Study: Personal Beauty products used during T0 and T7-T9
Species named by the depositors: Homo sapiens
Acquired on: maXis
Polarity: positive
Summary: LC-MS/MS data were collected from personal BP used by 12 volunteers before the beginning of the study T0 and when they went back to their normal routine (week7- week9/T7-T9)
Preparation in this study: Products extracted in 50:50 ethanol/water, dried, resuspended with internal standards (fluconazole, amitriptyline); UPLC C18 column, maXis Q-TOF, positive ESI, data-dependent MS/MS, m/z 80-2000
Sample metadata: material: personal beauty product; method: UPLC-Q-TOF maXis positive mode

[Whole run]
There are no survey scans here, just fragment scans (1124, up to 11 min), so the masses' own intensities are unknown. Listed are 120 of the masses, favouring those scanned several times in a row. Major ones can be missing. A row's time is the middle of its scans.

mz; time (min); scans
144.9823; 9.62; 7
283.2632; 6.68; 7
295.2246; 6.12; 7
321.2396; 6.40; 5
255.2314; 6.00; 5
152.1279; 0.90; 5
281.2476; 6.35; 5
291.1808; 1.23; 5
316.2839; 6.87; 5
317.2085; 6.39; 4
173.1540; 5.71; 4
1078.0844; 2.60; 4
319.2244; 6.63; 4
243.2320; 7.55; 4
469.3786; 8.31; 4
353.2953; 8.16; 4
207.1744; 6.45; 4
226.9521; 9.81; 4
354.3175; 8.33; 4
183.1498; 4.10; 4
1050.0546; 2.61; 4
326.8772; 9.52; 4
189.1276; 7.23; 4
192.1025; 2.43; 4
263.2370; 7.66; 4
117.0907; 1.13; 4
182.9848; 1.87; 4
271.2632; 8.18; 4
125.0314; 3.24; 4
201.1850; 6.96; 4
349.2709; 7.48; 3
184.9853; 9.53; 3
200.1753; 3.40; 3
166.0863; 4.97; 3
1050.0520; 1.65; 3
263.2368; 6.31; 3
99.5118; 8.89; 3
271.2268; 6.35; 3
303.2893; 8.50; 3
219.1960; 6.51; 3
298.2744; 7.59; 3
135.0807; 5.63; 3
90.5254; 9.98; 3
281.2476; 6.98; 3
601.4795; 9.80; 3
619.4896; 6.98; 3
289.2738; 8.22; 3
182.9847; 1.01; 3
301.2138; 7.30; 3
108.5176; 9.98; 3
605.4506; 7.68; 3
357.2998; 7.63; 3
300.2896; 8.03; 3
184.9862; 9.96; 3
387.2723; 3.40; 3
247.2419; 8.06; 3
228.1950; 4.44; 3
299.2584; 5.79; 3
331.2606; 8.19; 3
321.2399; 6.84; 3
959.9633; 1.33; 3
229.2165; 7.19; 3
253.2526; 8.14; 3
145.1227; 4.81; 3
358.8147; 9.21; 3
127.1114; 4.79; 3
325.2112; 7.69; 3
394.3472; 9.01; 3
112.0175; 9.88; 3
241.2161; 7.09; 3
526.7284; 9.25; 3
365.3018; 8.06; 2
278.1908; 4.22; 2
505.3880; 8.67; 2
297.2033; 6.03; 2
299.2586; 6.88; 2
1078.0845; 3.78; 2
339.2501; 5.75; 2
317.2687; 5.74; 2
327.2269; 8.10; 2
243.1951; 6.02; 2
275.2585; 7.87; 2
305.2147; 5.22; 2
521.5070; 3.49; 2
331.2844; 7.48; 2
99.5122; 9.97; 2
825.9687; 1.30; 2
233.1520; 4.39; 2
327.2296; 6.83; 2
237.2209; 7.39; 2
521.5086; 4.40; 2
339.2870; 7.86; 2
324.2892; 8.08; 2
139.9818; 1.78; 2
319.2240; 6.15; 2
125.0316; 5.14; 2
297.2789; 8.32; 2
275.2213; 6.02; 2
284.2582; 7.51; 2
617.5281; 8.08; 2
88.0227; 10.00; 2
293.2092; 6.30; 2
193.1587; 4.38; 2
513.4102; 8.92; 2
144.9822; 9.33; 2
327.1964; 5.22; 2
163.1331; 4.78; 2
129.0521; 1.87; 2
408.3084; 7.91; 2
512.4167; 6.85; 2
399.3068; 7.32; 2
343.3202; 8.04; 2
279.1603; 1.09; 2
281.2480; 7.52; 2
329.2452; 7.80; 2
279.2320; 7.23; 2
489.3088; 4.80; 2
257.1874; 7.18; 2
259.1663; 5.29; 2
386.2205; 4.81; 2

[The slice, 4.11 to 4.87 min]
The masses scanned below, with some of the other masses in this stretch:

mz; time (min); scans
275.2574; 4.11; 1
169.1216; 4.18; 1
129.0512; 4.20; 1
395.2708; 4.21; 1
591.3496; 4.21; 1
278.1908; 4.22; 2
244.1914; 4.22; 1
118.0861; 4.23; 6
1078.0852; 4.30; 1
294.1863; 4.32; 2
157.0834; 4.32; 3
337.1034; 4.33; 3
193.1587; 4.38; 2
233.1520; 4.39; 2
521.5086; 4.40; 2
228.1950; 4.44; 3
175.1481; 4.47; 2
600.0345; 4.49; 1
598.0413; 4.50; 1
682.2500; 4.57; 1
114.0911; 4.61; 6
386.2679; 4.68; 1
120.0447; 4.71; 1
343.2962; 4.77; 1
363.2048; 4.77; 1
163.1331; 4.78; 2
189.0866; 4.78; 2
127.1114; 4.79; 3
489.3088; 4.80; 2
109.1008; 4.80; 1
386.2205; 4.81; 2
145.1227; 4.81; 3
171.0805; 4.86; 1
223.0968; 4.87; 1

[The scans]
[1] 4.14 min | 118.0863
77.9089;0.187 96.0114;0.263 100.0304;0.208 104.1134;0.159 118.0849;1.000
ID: Tentative composition C5H12NO2+.

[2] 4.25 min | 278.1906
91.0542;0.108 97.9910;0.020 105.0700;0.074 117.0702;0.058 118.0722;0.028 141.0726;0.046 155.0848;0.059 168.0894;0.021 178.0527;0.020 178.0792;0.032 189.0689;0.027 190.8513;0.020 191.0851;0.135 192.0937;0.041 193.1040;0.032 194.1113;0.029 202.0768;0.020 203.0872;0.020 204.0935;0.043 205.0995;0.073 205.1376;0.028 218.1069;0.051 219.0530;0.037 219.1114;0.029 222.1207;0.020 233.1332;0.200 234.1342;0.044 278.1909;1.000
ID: Ion formula C20H24N+; adduct and structure open. Confidence 1.00. Class: Dibenzocycloheptenes.
Peak formulas, by exact mass:
- m/z 278.1909 C20H24N+ precursor
- m/z 233.1332 C18H17+
- m/z 205.0995 C16H13+
- m/z 191.0851 C15H11+
- m/z 155.0848 C12H11+
- m/z 117.0702 C9H9+
- m/z 105.0700 C8H9+
- m/z 91.0542 C7H7+

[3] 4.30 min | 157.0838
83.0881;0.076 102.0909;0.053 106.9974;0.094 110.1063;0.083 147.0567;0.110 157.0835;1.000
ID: Tentative composition C6H14NaO3+. This ion alone may not settle the call.

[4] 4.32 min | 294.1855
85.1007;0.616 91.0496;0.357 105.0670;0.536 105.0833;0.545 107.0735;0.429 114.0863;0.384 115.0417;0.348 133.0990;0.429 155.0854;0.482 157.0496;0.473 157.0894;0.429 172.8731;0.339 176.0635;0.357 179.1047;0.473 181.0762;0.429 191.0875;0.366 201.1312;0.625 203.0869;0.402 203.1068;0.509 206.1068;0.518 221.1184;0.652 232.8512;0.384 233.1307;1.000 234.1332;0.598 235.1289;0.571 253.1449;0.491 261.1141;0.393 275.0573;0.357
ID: Low-mass fragments fit 155.0854 C12H11+, 85.1007 C6H13+.

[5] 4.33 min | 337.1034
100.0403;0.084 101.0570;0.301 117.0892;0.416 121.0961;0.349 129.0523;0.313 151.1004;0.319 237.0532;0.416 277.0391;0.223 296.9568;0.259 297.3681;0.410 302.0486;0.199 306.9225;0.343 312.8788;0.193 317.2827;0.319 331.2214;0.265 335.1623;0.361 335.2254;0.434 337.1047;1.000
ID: Low-mass fragments fit 121.0961 C4H13N2O2+, 100.0403 C4H6NO2+.

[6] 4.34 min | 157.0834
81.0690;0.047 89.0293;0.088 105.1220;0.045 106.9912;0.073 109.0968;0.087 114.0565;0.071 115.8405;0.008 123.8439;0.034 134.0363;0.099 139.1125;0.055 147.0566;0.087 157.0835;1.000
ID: Tentative composition C6H14NaO3+. This ion alone may not settle the call.

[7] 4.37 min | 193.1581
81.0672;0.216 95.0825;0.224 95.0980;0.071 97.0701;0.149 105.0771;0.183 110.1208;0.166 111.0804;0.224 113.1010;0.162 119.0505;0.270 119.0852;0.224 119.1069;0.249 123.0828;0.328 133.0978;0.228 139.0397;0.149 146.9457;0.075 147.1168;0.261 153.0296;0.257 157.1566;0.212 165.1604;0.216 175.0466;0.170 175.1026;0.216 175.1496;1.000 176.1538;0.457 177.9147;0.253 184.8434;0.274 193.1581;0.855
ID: Tentative composition C13H21O+. Much of the strong signal is not assigned to this ion.

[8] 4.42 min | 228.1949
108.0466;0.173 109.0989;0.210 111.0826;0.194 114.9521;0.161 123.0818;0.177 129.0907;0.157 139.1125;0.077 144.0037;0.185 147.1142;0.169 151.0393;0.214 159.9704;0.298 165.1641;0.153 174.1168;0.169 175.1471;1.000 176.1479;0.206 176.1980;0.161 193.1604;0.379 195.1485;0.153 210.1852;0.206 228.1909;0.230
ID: Tentative composition C13H26NO2+.

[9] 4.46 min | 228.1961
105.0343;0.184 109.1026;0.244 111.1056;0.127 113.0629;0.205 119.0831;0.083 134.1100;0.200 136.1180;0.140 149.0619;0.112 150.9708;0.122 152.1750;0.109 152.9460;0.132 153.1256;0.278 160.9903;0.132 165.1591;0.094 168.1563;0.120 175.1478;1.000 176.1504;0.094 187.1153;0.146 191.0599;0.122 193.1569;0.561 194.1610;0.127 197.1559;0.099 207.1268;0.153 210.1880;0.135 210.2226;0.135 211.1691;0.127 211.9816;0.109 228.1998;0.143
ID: Ion formula C13H26NO2+; adduct and structure open.

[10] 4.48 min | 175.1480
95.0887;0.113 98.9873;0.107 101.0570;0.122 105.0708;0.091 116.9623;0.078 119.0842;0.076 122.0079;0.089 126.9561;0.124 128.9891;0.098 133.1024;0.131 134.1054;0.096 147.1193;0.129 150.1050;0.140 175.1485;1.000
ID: Ion formula C13H19+; adduct and structure open. This scan alone may not settle the call.

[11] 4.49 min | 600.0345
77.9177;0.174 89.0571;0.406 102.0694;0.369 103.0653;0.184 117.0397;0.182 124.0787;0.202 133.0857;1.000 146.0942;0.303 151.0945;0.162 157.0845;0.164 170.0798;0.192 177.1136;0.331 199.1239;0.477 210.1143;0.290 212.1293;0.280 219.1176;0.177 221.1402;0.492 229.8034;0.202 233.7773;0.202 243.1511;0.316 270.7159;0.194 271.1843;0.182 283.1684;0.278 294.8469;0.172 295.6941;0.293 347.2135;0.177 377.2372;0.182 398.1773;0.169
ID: Not annotated.

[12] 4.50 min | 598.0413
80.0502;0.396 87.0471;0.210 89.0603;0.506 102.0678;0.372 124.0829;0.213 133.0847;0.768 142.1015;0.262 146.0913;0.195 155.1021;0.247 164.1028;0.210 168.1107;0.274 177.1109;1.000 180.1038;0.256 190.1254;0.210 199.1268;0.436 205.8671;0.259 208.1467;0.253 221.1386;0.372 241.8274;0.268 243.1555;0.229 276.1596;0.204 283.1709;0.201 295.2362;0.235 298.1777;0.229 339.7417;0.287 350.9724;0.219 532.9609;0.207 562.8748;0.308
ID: Low-mass fragments fit 146.0913 C5H12N3O2+, 89.0603 C4H9O2+, 80.0502 C5H6N+. Commonly read as 89.0603 (polyethylene glycol unit), though other structures fit.

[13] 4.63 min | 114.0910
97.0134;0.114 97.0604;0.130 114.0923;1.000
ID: Ion formula C6H12NO+; adduct and structure open. This scan alone may not settle the call.

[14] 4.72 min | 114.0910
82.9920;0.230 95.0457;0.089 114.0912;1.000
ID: Tentative composition C6H12NO+. This scan alone may not settle the call.

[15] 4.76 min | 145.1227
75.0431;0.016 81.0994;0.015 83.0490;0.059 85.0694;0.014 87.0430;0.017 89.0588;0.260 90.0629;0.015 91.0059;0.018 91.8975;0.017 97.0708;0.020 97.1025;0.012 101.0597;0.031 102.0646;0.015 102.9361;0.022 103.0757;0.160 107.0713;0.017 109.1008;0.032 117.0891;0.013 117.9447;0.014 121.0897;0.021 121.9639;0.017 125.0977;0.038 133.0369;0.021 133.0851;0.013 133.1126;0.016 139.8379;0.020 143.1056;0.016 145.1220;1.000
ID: Ion C8H17O2+, likely [M+H]+ of C8H16O2; structure open. Confidence 0.98.
Peak formulas, by exact mass:
- m/z 145.1220 C8H17O2+ precursor
- m/z 109.1008 C8H13+
- m/z 103.0757 C5H11O2+
- m/z 101.0597 C5H9O2+
- m/z 97.1025 C7H13+
- m/z 87.0430 C4H7O2+
- m/z 83.0490 C5H7O+
- m/z 75.0431 C3H7O2+
Ranked candidates for C8H16O2 [M+H]+:
- 0.31 octanoate, CCCCCCCC(=O)O
- 0.21 Methyl heptanoate, CCCCCCC(=O)OC
- 0.15 Hexyl acetate, CCCCCCOC(C)=O
- 0.33 not listed

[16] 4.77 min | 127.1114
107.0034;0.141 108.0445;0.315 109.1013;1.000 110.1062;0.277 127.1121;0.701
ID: Ion C8H15O+, likely [M+H]+ of C8H14O; structure open. Confidence 0.77.
Peak formulas, by exact mass:
- m/z 127.1121 C8H15O+ precursor
- m/z 109.1013 C8H13+

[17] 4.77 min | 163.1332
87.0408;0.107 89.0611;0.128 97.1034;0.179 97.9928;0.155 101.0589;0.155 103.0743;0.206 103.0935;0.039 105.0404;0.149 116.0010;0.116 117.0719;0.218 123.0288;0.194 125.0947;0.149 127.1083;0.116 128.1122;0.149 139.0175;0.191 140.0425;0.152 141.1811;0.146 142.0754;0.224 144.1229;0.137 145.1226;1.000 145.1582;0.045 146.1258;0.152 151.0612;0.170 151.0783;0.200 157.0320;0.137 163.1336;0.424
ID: Tentative composition C8H19O3+. Much of the strong signal is not assigned to this ion.

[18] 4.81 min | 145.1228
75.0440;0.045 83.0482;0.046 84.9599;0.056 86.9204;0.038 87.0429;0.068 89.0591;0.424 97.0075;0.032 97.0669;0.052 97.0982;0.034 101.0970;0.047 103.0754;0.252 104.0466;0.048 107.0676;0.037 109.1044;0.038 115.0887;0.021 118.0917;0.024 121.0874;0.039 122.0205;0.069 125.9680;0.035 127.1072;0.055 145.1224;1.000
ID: Ion C8H17O2+, likely [M+H]+ of C8H16O2; structure open. This scan alone may not settle the call. Confidence 0.83.
Peak formulas, by exact mass:
- m/z 145.1224 C8H17O2+ precursor
- m/z 103.0754 C5H11O2+
- m/z 101.0970 C6H13O+
- m/z 87.0429 C4H7O2+
- m/z 83.0482 C5H7O+
- m/z 75.0440 C3H7O2+
Ranked candidates for C8H16O2 [M+H]+:
- 0.28 octanoate, CCCCCCCC(=O)O
- 0.19 Methyl heptanoate, CCCCCCC(=O)OC
- 0.13 Hexyl acetate, CCCCCCOC(C)=O
- 0.40 not listed

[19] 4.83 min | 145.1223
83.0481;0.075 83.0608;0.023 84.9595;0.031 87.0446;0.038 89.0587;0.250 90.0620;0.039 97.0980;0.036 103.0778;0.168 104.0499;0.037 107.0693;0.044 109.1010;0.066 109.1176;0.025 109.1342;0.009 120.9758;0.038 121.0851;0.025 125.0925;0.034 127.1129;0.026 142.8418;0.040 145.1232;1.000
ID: Ion formula C8H17O2+; adduct and structure open. This scan alone may not settle the call.

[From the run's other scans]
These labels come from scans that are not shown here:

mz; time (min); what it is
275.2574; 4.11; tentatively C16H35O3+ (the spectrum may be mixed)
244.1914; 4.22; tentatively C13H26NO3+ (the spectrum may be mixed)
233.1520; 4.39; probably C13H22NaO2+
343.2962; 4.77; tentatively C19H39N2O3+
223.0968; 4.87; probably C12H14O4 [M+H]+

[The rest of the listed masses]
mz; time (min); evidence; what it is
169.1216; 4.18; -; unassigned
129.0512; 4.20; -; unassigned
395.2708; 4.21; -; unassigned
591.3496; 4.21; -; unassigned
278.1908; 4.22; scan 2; C20H24N+
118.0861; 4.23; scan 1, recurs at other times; tentatively C5H12NO2+ (perhaps background, or a peak's tail)
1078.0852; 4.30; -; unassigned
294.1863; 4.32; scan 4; unassigned
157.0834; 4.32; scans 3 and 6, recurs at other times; tentatively C6H14NaO3+ (perhaps background, or a peak's tail)
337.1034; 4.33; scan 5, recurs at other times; unassigned (perhaps background, or a peak's tail)
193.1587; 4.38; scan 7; tentatively C13H21O+ (the spectrum may be mixed)
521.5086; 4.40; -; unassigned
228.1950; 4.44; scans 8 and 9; tentatively C13H26NO2+
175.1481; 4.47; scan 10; probably C13H19+
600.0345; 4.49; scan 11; unassigned
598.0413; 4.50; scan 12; unassigned
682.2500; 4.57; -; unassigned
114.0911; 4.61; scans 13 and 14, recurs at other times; probably C6H12NO+ (perhaps background, or a peak's tail)
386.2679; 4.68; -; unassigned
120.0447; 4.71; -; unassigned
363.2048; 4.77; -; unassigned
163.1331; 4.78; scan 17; tentatively C8H19O3+ (the spectrum may be mixed)
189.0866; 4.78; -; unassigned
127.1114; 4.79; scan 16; probably C8H14O [M+H]+
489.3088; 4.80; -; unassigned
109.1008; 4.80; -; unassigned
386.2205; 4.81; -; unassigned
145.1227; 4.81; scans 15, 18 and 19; probably C8H16O2 [M+H]+
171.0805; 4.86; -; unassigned